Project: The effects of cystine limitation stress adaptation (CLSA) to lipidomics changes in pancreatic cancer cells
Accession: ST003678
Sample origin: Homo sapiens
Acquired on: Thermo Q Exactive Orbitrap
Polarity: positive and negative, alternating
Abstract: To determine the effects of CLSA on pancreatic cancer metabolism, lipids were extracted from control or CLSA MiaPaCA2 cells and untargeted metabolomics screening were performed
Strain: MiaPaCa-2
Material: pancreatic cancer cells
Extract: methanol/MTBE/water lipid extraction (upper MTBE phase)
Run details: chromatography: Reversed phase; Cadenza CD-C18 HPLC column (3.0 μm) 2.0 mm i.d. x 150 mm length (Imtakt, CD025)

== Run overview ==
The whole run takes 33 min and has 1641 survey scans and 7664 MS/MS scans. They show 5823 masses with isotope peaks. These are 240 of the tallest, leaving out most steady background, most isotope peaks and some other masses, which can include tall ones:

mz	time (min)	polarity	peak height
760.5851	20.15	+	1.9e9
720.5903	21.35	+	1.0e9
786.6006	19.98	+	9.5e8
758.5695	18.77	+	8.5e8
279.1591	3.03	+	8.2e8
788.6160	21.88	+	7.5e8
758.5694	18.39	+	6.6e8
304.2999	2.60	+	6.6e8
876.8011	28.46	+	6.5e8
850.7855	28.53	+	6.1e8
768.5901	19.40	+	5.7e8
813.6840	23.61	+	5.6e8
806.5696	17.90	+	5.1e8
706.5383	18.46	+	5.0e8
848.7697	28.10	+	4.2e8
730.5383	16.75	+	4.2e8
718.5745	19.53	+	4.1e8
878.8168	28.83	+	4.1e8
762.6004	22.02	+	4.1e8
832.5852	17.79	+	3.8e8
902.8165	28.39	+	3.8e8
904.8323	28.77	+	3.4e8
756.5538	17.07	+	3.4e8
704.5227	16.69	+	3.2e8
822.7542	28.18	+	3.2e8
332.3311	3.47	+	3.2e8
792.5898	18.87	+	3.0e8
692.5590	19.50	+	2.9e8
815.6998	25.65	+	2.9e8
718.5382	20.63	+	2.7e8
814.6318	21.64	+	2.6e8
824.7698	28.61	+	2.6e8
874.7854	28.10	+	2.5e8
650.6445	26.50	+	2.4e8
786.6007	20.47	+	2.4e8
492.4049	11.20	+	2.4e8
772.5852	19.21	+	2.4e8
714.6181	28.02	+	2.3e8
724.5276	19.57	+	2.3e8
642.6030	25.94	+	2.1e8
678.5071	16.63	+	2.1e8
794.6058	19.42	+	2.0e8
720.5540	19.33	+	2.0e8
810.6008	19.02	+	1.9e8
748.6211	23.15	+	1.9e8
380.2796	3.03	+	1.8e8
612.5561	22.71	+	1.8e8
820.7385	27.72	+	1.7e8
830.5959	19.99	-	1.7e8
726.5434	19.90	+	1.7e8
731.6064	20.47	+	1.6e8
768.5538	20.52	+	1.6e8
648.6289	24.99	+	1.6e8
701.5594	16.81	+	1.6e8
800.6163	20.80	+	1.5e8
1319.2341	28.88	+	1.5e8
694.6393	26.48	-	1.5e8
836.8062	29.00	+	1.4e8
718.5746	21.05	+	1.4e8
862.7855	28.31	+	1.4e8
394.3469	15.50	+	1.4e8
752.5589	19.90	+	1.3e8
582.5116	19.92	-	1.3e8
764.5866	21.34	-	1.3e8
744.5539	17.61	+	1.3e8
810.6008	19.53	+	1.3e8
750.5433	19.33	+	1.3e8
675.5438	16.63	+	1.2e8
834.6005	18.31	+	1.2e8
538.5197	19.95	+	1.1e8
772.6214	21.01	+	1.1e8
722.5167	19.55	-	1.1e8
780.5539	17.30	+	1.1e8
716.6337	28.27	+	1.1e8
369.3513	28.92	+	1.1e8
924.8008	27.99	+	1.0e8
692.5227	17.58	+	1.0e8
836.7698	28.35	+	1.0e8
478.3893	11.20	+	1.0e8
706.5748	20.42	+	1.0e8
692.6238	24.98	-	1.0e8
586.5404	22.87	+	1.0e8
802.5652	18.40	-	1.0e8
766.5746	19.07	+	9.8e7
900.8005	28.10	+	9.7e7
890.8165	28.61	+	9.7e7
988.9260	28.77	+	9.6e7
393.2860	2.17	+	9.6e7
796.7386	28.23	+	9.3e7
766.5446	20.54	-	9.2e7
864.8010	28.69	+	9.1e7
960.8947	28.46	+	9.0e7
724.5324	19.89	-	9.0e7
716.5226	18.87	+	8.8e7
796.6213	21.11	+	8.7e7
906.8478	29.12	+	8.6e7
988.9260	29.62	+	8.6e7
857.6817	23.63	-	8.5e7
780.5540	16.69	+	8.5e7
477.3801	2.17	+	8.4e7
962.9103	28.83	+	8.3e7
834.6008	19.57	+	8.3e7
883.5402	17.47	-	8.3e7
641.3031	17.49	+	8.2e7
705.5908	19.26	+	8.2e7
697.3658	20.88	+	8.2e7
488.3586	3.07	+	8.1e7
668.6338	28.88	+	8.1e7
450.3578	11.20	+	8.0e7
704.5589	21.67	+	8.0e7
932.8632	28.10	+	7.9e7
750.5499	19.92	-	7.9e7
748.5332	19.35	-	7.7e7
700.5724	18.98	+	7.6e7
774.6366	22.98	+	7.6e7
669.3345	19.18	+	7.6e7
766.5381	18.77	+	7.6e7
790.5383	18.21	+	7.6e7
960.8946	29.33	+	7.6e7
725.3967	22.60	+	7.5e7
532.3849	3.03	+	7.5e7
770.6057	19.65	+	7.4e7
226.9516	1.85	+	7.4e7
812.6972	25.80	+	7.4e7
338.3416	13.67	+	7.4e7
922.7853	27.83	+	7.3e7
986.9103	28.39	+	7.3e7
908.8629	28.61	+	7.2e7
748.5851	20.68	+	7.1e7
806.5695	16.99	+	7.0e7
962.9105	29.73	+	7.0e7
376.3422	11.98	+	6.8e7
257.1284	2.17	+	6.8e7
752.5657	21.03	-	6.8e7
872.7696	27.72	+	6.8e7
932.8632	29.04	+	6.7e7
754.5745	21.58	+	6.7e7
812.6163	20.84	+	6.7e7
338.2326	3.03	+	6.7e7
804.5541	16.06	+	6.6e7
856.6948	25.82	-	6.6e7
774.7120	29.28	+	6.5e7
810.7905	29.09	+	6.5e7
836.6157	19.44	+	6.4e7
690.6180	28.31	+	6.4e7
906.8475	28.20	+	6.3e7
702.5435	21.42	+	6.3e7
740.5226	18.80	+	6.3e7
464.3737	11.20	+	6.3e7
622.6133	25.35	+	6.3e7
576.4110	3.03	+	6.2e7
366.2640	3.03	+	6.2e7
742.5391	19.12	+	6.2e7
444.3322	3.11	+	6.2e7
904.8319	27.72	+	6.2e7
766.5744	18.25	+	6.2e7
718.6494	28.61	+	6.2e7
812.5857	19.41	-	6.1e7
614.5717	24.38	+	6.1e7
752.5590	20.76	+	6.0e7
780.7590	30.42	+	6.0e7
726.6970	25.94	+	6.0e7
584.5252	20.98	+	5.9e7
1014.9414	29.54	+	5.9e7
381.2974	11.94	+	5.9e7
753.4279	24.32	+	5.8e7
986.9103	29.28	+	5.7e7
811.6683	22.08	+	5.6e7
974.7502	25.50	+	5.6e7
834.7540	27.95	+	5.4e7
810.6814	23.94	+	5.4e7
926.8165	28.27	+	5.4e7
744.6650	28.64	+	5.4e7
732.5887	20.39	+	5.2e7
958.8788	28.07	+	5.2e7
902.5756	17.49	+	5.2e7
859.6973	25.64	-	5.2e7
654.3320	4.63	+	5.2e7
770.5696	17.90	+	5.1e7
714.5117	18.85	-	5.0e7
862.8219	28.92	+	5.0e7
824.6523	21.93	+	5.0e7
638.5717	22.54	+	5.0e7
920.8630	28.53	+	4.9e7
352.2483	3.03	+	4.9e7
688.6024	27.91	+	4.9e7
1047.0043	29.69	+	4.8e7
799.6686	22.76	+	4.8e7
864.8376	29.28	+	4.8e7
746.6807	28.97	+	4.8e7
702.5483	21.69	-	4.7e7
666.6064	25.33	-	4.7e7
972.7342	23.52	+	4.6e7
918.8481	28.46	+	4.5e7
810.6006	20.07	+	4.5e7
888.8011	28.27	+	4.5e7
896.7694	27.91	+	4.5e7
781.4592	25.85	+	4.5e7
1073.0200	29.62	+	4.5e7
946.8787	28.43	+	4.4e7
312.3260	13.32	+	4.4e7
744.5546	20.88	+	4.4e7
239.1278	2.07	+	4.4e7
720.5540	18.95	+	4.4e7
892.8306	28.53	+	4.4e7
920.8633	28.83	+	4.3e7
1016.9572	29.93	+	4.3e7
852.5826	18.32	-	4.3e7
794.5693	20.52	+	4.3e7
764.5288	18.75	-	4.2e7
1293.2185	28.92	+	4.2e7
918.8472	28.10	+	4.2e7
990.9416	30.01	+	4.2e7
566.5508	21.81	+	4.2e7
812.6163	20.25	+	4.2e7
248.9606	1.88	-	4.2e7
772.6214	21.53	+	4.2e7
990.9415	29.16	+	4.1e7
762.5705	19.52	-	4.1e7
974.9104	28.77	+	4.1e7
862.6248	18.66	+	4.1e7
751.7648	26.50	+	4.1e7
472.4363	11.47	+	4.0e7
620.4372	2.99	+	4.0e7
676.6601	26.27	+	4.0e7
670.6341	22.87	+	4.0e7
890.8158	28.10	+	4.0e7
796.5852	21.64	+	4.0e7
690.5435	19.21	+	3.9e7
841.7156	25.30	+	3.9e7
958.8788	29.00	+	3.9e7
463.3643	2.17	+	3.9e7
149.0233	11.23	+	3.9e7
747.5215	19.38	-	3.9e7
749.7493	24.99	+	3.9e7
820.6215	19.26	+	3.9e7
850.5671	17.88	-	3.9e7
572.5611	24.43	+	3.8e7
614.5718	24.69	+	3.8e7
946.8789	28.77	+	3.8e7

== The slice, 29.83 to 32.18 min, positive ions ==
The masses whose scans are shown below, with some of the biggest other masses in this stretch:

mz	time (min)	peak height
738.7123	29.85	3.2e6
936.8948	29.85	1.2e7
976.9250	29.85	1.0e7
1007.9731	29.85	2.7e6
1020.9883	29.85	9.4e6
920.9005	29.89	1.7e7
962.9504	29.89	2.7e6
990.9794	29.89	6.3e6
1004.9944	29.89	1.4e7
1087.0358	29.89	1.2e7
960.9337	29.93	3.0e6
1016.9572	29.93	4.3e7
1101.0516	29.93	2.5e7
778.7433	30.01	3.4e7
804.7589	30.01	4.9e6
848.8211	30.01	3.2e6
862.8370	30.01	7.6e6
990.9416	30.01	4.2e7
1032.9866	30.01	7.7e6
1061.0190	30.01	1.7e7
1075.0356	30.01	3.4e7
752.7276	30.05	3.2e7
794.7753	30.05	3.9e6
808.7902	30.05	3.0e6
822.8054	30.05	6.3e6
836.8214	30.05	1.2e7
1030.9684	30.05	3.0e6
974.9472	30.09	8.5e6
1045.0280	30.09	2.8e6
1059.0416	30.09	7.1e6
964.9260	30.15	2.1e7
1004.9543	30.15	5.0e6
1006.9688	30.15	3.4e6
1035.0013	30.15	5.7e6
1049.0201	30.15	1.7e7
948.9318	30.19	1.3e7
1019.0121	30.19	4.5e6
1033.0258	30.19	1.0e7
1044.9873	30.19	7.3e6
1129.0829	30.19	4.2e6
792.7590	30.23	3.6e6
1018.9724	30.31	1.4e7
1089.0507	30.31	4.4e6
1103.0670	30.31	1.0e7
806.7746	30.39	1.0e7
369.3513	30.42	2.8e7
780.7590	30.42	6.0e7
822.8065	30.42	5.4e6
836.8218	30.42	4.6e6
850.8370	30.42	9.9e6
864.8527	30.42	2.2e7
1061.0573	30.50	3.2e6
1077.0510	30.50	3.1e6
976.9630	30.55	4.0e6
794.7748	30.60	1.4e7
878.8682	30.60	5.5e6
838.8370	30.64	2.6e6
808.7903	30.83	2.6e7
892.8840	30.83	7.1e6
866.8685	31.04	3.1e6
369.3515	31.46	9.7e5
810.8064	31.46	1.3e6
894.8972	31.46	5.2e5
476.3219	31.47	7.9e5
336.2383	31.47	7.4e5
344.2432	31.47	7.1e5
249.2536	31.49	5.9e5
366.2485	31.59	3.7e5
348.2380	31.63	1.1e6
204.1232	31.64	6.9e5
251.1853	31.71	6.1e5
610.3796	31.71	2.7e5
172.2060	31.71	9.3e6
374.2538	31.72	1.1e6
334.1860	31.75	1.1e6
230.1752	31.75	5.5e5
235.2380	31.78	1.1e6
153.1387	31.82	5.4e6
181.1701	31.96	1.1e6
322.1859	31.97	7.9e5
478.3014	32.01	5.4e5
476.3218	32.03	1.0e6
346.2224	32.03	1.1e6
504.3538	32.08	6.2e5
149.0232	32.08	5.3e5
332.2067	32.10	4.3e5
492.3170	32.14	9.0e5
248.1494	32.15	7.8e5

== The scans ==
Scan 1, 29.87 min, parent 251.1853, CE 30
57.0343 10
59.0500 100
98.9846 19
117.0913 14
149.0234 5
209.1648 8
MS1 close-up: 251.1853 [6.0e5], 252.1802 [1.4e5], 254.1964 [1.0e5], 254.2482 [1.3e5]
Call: [M+H]+ of C12H26O5; a weak lead is Tetrapropylene glycol, CC(O)COC(C)COC(C)COC(C)CO or something close to it. Estimated probability 0.51. Class: Organooxygen compounds.
Ranked candidates for C12H26O5 [M+H]+:
- Tetrapropylene glycol, CC(O)COC(C)COC(C)COC(C)CO: 0.32
- CC(O)COCC(C)OC(C)COCC(C)O: 0.07
- 1-[2-[2-(2-hydroxypropoxy)propoxy]propoxy]propan-2-ol, CC(O)COCC(C)OCC(C)OCC(C)O: 0.06
- 3-[3-[3-(3-hydroxypropoxy)propoxy]propoxy]propan-1-ol, OCCCOCCCOCCCOCCCO: 0.04
- not listed: 0.51
Peaks:
- 117.0913 C6H13O2+
- 59.0500 C3H7O+
- 57.0343 C3H5O+

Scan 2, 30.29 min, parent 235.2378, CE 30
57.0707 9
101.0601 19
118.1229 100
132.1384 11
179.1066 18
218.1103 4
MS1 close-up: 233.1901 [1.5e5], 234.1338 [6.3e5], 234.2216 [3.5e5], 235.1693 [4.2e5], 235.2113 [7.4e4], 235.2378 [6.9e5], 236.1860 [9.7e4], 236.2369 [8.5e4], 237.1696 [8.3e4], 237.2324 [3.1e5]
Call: Ion formula C12H31N2O2+; adduct and structure open. Estimated probability 0.97.
Peaks:
- 132.1384 C7H18NO+
- 118.1229 C6H16NO+
- 101.0601 C5H9O2+
- 57.0707 C4H9+

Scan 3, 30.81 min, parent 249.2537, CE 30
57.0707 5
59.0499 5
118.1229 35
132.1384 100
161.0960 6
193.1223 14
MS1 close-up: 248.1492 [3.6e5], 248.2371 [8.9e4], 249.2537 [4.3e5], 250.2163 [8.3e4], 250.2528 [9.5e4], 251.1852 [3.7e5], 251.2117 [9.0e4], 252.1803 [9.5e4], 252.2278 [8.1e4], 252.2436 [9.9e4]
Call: By mass alone: 132.1384 C7H18NO+, 118.1229 C6H16NO+. Formula: undetermined. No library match.

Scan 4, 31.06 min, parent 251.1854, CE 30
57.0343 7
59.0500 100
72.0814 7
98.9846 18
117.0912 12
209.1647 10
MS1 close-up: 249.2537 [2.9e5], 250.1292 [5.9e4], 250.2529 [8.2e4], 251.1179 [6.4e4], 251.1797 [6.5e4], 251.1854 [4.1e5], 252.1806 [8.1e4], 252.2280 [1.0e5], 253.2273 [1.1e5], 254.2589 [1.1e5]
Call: [M+H]+ of C12H26O5; a weak lead is Tetrapropylene glycol, CC(O)COC(C)COC(C)COC(C)CO or something close to it. Estimated probability 0.51. Class: Organooxygen compounds.
Ranked candidates for C12H26O5 [M+H]+:
- Tetrapropylene glycol, CC(O)COC(C)COC(C)COC(C)CO: 0.32
- CC(O)COCC(C)OC(C)COCC(C)O: 0.07
- 1-[2-[2-(2-hydroxypropoxy)propoxy]propoxy]propan-2-ol, CC(O)COCC(C)OCC(C)OCC(C)O: 0.06
- 3-[3-[3-(3-hydroxypropoxy)propoxy]propoxy]propan-1-ol, OCCCOCCCOCCCOCCCO: 0.04
- not listed: 0.51
Peaks:
- 117.0912 C6H13O2+
- 59.0500 C3H7O+
- 57.0343 C3H5O+

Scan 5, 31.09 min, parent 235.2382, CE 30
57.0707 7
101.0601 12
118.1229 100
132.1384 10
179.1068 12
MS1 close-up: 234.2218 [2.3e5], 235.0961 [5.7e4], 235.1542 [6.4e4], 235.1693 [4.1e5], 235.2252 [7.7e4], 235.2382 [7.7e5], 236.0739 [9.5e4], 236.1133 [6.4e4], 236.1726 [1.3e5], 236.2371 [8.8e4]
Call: Ion formula C12H31N2O2+; adduct and structure open. Estimated probability 0.97.
Peaks:
- 132.1384 C7H18NO+
- 118.1229 C6H16NO+
- 101.0601 C5H9O2+
- 57.0707 C4H9+

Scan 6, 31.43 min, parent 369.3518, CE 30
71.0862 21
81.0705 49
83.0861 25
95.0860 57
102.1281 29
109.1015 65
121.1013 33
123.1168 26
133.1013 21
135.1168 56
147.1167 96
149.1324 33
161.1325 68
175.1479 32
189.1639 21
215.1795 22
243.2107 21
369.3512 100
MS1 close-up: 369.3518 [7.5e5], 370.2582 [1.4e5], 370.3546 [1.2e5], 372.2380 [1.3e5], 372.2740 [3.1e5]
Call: [M+H-2H2O]+ of C27H48O2; a weak lead is 5-beta-cholestan-3-beta,6-beta-diol, CC(C)CCCC(C)C1CCC2C3CC(O)C4CC(O)CCC4(C)C3CCC12C or something close to it. Estimated probability 0.67. Class: Steroids and steroid derivatives.
Peaks:
- 369.3512 C27H45+ (precursor)
- 243.2107 C18H27+
- 215.1795 C16H23+
- 189.1639 C14H21+
- 175.1479 C13H19+
- 161.1325 C12H17+
- 149.1324 C11H17+
- 147.1167 C11H15+
- 135.1168 C10H15+
- 133.1013 C10H13+
- 123.1168 C9H15+
- 121.1013 C9H13+
- 109.1015 C8H13+
- 95.0860 C7H11+
- 83.0861 C6H11+
- 81.0705 C6H9+
- 71.0862 C5H11+

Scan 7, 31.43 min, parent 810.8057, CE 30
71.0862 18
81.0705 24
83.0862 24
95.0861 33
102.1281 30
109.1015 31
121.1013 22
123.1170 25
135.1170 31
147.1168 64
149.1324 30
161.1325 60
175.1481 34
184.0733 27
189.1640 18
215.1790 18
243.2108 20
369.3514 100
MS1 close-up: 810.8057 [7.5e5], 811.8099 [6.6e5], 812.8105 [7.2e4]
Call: Ion formula C55H104NO2+; adduct and structure open. Estimated probability 0.97. Class: Steroids and steroid derivatives.
Peaks:
- 369.3514 C27H45+
- 243.2108 C18H27+
- 215.1790 C16H23+
- 189.1640 C14H21+
- 175.1481 C13H19+
- 161.1325 C12H17+
- 149.1324 C11H17+
- 147.1168 C11H15+
- 135.1170 C10H15+
- 123.1170 C9H15+
- 121.1013 C9H13+
- 109.1015 C8H13+
- 95.0861 C7H11+
- 83.0862 C6H11+
- 81.0705 C6H9+
- 71.0862 C5H11+

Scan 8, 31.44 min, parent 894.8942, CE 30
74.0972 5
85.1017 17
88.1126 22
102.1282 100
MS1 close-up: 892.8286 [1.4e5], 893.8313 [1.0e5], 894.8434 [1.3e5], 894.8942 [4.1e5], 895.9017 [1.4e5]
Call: By mass alone: 102.1282 C6H16N+, 88.1126 C5H14N+, 85.1017 C6H13+. Formula: undetermined. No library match.

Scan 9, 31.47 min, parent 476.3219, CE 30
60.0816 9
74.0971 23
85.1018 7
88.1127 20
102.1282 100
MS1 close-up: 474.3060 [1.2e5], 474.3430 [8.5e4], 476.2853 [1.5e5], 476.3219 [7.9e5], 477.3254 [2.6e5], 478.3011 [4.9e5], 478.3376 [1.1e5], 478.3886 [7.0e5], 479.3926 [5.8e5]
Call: By mass alone: 102.1282 C6H16N+, 88.1127 C5H14N+, 85.1018 C6H13+, 74.0971 C4H12N+, 60.0816 C3H10N+. Tentative formulas, best first: C24H46NO8+ 0.85. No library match.

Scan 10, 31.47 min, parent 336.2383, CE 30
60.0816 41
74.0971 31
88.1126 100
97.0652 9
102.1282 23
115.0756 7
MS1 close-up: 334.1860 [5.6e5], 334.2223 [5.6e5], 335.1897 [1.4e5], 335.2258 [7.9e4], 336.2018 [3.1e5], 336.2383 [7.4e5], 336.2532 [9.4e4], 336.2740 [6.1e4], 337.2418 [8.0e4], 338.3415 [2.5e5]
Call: Best ion formula, uncertain: C16H34NO6+. Estimated probability 0.60.
Peaks:
- 115.0756 C6H11O2+
- 97.0652 C6H9O+

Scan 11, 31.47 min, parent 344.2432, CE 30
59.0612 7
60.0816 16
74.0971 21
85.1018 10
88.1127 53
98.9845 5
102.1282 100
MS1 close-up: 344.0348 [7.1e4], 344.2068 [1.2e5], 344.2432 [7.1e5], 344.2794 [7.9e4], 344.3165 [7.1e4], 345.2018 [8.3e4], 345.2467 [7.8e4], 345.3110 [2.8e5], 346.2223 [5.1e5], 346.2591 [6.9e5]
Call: Best ion formula, uncertain: C18H34NO5+. Estimated probability 0.81.
Peaks:
- 102.1282 C6H16N+
- 88.1127 C5H14N+
- 85.1018 C6H13+
- 74.0971 C4H12N+
- 60.0816 C3H10N+

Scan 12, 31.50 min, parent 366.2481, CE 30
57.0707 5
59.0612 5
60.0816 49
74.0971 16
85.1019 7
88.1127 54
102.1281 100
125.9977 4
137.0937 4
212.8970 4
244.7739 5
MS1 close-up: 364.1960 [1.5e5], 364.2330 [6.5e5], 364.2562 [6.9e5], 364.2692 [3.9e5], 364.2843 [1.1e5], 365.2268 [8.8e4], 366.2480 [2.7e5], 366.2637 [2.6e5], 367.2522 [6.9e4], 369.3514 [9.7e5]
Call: Best ion formula, uncertain: C17H36NO7+. Estimated probability 0.79.
Peaks:
- 85.1019 C6H13+
- 57.0707 C4H9+

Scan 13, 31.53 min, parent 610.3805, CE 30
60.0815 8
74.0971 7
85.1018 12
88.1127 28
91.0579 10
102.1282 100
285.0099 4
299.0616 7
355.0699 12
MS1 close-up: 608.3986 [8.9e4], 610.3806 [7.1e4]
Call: Tentative formulas, best first: C29H56NO12+ 0.64. Assuming C29H56NO12+: assigned product ions: 299.0616 C9H15O11+, 285.0099 C7H9O12+, 85.1018 C6H13+. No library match.

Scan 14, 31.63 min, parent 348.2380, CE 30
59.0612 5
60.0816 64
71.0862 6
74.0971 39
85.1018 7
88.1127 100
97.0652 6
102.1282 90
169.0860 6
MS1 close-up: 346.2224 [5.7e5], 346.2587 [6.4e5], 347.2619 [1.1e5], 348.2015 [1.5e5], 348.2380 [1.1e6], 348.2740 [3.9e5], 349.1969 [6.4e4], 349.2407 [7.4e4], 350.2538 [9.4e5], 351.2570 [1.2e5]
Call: Best ion formula, uncertain: C17H34NO6+. Estimated probability 0.85.
Peaks:
- 169.0860 C9H13O3+
- 97.0652 C6H9O+
- 85.1018 C6H13+
- 71.0862 C5H11+

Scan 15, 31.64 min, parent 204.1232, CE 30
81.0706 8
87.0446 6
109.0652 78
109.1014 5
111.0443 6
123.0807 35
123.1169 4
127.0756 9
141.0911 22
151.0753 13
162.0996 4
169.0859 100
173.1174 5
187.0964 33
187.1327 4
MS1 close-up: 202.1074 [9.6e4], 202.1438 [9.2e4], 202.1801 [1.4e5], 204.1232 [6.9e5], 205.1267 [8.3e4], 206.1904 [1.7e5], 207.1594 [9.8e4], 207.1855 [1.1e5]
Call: Ion formula C9H18NO4+; adduct and structure open. Estimated probability 1.00. Class: Lactones.
Peaks:
- 187.0964 C9H15O4+
- 169.0859 C9H13O3+
- 151.0753 C9H11O2+
- 141.0911 C8H13O2+
- 127.0756 C7H11O2+
- 123.0807 C8H11O+
- 111.0443 C6H7O2+
- 109.1014 C8H13+
- 109.0652 C7H9O+
- 87.0446 C4H7O2+
- 81.0706 C6H9+

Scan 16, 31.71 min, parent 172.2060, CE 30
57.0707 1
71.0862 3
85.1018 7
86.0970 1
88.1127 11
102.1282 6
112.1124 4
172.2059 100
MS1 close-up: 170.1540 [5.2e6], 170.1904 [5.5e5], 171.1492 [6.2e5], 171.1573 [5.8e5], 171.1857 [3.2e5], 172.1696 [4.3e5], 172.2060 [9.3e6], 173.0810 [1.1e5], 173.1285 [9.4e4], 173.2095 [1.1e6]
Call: C11H26N+; most likely C11H25N as [M+H]+. No structure assigned. Estimated probability 0.98. Class: Organonitrogen compounds.
Ranked candidates for C11H25N [M+H]+:
- 3-methyl-N-pentan-2-ylpentan-2-amine, CCCC(C)NC(C)C(C)CC: 0.17
- not listed: 0.83
Peaks:
- 172.2059 C11H26N+ (precursor)
- 102.1282 C6H16N+
- 88.1127 C5H14N+
- 86.0970 C5H12N+
- 85.1018 C6H13+
- 71.0862 C5H11+
- 57.0707 C4H9+

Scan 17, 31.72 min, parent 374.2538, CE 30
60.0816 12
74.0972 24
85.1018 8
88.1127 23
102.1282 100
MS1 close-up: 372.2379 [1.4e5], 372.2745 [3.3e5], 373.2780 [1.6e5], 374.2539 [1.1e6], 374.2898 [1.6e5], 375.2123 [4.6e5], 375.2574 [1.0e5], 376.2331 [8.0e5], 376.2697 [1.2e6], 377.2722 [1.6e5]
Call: Best ion formula, uncertain: C19H36NO6+. Estimated probability 0.62.
Peaks:
- 102.1282 C6H16N+
- 88.1127 C5H14N+
- 85.1018 C6H13+
- 74.0972 C4H12N+
- 60.0816 C3H10N+

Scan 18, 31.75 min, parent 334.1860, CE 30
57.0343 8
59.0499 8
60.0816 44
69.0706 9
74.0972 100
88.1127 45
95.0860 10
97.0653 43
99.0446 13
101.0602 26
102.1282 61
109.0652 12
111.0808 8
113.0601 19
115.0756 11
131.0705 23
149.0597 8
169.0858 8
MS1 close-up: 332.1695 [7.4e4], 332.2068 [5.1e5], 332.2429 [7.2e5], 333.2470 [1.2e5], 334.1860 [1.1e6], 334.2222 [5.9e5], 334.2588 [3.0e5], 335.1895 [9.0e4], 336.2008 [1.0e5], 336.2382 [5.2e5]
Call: Ion formula C15H28NO7+; adduct and structure open. Estimated probability 0.98.
Peaks:
- 169.0858 C9H13O3+
- 149.0597 C9H9O2+
- 131.0705 C6H11O3+
- 115.0756 C6H11O2+
- 113.0601 C6H9O2+
- 111.0808 C7H11O+
- 109.0652 C7H9O+
- 101.0602 C5H9O2+
- 99.0446 C5H7O2+
- 97.0653 C6H9O+
- 95.0860 C7H11+
- 69.0706 C5H9+
- 59.0499 C3H7O+
- 57.0343 C3H5O+

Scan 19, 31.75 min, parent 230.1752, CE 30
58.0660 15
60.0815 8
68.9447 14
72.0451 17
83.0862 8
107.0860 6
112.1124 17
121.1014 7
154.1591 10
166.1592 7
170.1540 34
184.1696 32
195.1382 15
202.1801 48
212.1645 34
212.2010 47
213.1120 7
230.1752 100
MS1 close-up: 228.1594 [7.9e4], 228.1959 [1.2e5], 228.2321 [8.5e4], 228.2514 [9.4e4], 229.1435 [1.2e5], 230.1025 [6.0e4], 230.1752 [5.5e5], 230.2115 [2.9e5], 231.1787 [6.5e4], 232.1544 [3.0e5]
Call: Ion formula C12H24NO3+; adduct and structure open. Estimated probability 0.97.
Peaks:
- 230.1752 C12H24NO3+ (precursor)
- 212.1645 C12H22NO2+
- 202.1801 C11H24NO2+
- 195.1382 C12H19O2+
- 184.1696 C11H22NO+
- 170.1540 C10H20NO+
- 166.1592 C11H20N+
- 154.1591 C10H20N+
- 121.1014 C9H13+
- 112.1124 C7H14N+
- 107.0860 C8H11+
- 83.0862 C6H11+
- 72.0451 C3H6NO+
- 60.0815 C3H10N+
- 58.0660 C3H8N+

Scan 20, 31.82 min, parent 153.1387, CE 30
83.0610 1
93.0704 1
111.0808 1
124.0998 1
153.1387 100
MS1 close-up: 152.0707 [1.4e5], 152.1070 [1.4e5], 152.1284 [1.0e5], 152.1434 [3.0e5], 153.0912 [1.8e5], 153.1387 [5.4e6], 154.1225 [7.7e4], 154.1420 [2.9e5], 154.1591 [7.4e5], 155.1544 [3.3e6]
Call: Ion formula C9H17N2+; adduct and structure open. Estimated probability 0.94.
Peaks:
- 153.1387 C9H17N2+ (precursor)
- 93.0704 C7H9+
- 83.0610 C4H7N2+

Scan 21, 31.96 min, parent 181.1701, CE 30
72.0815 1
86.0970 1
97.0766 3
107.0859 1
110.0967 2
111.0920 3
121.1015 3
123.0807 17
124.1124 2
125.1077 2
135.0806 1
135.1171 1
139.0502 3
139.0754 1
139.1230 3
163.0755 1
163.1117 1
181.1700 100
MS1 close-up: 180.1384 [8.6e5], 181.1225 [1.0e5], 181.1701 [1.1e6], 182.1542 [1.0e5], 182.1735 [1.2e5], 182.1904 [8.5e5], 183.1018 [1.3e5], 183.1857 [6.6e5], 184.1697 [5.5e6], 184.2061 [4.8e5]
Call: Best ion formula, uncertain: C11H21N2+. The call may need more than this one scan.

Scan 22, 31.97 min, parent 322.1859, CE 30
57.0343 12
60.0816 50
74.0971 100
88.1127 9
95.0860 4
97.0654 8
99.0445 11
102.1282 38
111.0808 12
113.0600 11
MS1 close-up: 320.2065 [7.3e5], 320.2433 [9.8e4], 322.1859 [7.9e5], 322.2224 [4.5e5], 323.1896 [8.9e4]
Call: Best ion formula, uncertain: C14H28NO7+. Estimated probability 0.76.
Peaks:
- 113.0600 C6H9O2+
- 111.0808 C7H11O+
- 99.0445 C5H7O2+
- 97.0654 C6H9O+
- 95.0860 C7H11+
- 57.0343 C3H5O+

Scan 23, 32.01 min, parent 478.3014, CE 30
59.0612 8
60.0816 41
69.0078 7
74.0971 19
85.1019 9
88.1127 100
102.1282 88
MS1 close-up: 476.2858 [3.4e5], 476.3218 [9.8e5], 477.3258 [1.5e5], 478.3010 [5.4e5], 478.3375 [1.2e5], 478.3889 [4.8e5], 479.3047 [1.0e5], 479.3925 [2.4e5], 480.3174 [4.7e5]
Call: By mass alone: 102.1282 C6H16N+, 88.1127 C5H14N+, 85.1019 C6H13+, 74.0971 C4H12N+, 69.0078 C2HN2O+, 60.0816 C3H10N+, 59.0612 C2H7N2+. Formula: undetermined. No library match. The spectrum may be mixed.

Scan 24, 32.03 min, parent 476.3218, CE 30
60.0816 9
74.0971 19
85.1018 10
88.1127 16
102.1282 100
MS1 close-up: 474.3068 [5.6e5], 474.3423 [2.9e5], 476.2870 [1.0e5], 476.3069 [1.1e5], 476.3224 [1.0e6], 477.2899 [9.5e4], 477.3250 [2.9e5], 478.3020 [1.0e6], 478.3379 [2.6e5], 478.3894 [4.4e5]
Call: Tentative formulas, best first: C24H46NO8+ 0.87. Assuming C24H46NO8+: fragment formulas: 102.1282 C6H16N+, 88.1127 C5H14N+, 85.1018 C6H13+, 74.0971 C4H12N+, 60.0816 C3H10N+. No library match.

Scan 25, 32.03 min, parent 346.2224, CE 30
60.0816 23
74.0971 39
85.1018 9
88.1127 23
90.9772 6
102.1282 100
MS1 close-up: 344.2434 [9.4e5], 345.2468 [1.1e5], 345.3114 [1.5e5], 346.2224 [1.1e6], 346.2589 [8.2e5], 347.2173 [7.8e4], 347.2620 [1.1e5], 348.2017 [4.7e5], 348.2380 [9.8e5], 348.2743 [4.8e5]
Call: Best ion formula, uncertain: C17H32NO6+. Estimated probability 0.89.
Peaks:
- 85.1018 C6H13+

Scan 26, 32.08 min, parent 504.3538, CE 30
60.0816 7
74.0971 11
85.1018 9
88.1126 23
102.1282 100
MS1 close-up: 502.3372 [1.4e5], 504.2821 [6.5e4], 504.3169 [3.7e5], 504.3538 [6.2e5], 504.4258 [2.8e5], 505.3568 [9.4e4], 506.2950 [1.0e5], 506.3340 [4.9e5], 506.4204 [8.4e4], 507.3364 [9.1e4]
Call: Tentative formulas, best first: C26H50NO8+ 0.88. Assuming C26H50NO8+: assigned ions: 102.1282 C6H16N+, 88.1126 C5H14N+, 85.1018 C6H13+, 74.0971 C4H12N+, 60.0816 C3H10N+. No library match. The spectrum may be mixed.

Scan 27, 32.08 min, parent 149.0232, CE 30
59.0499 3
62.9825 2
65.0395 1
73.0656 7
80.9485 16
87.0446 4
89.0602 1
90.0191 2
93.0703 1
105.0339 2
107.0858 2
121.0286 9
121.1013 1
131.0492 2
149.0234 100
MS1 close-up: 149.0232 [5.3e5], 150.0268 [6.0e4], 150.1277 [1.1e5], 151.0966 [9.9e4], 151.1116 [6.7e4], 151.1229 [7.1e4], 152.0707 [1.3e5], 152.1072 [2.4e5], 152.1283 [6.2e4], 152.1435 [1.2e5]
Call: Best ion formula, uncertain: C8H5O3+.

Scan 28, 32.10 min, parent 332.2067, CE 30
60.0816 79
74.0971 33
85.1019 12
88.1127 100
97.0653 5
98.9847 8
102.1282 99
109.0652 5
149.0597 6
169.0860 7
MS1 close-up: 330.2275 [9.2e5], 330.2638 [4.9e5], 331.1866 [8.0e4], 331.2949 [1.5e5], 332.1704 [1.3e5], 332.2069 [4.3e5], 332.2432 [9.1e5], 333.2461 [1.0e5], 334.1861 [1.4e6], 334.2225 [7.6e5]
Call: Best ion formula, uncertain: C16H30NO6+. The call may need more than this one scan. Estimated probability 0.74. The spectrum may be mixed.
Peaks:
- 169.0860 C9H13O3+
- 149.0597 C9H9O2+
- 109.0652 C7H9O+
- 97.0653 C6H9O+
- 85.1019 C6H13+

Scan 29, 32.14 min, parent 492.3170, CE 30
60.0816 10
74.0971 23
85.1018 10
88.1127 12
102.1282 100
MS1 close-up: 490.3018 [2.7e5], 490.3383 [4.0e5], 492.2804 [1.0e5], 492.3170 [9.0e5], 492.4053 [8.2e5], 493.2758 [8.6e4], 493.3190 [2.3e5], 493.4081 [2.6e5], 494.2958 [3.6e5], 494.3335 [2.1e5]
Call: By mass alone: 102.1282 C6H16N+, 88.1127 C5H14N+, 85.1018 C6H13+, 74.0971 C4H12N+. Tentative formulas, best first: C24H46NO9+ 0.85. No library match. The spectrum may be mixed.

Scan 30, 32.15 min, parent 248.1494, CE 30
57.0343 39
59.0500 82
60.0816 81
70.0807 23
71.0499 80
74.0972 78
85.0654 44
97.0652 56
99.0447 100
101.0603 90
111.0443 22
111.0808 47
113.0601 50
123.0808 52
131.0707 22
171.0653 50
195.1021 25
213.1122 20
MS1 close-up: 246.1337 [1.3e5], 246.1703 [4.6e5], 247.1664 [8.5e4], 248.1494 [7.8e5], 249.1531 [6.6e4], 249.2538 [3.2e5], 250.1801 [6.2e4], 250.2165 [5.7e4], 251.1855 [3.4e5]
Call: Best ion formula, uncertain: C11H22NO5+. Estimated probability 0.87.
Peaks:
- 213.1122 C11H17O4+
- 195.1021 C11H15O3+
- 171.0653 C8H11O4+
- 131.0707 C6H11O3+
- 123.0808 C8H11O+
- 113.0601 C6H9O2+
- 111.0808 C7H11O+
- 111.0443 C6H7O2+
- 101.0603 C5H9O2+
- 99.0447 C5H7O2+
- 97.0652 C6H9O+
- 85.0654 C5H9O+
- 71.0499 C4H7O+
- 59.0500 C3H7O+
- 57.0343 C3H5O+

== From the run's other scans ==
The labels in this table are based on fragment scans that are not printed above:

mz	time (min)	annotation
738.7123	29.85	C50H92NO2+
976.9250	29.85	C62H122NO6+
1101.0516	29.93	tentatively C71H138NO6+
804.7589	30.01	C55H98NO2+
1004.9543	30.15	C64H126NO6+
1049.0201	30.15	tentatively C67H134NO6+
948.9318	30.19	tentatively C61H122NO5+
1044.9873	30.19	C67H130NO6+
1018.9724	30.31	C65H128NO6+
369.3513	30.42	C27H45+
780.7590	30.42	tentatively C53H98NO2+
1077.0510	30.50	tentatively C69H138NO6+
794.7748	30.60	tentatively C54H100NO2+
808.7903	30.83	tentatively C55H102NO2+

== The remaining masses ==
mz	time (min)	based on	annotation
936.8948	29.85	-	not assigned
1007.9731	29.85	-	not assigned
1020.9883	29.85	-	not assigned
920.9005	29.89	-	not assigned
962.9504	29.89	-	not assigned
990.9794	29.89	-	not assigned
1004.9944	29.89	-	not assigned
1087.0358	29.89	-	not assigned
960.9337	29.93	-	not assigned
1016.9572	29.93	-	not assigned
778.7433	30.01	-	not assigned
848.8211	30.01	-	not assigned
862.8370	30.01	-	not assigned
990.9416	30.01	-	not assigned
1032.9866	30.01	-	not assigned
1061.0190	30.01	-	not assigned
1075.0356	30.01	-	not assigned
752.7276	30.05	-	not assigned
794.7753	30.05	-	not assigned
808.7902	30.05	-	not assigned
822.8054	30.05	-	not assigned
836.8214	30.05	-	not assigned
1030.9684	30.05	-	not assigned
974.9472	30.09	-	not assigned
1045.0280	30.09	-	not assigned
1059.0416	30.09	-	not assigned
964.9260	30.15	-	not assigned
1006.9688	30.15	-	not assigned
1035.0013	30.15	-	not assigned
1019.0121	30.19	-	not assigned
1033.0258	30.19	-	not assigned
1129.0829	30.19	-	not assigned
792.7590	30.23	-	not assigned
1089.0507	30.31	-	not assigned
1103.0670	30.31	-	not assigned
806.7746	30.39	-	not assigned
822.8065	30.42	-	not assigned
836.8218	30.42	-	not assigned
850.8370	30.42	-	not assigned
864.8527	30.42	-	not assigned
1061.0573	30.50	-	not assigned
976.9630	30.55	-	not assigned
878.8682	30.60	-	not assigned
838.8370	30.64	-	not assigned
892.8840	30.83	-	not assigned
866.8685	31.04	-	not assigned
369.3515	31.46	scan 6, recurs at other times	tentatively 5-beta-cholestan-3-beta,6-beta-diol or an isomer, C27H48O2 [M+H-2H2O]+ (perhaps background, or a peak's tail)
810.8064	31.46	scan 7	C55H104NO2+
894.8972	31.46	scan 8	not assigned
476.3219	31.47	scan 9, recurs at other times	not assigned (perhaps background, or a peak's tail)
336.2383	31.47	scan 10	tentatively C16H34NO6+
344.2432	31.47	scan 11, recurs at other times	tentatively C18H34NO5+ (perhaps background, or a peak's tail)
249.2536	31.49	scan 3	not assigned
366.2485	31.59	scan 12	tentatively C17H36NO7+
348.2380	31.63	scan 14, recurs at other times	tentatively C17H34NO6+ (perhaps background, or a peak's tail)
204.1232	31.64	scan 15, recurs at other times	C9H18NO4+ (perhaps background, or a peak's tail)
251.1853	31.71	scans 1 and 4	tentatively Tetrapropylene glycol or an isomer, C12H26O5 [M+H]+, usually a lab contaminant
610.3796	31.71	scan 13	not assigned
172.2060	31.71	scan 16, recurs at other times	probably C11H25N [M+H]+ (perhaps background, or a peak's tail)
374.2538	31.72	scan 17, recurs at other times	tentatively C19H36NO6+ (perhaps background, or a peak's tail)
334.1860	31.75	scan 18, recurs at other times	C15H28NO7+ (perhaps background, or a peak's tail)
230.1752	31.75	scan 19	C12H24NO3+
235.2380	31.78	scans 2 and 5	C12H31N2O2+
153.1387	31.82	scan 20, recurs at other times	C9H17N2+ (perhaps background, or a peak's tail)
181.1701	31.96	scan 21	tentatively C11H21N2+
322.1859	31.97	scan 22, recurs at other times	tentatively C14H28NO7+ (perhaps background, or a peak's tail)
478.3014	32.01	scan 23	not assigned
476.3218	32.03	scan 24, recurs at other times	not assigned (perhaps background, or a peak's tail)
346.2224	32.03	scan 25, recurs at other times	tentatively C17H32NO6+ (perhaps background, or a peak's tail)
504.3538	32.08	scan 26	not assigned
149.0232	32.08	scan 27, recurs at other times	tentatively C8H5O3+ (perhaps background, or a peak's tail)
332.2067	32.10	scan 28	tentatively C16H30NO6+ (the spectrum may be mixed)
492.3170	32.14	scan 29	not assigned
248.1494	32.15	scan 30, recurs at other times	tentatively C11H22NO5+ (perhaps background, or a peak's tail)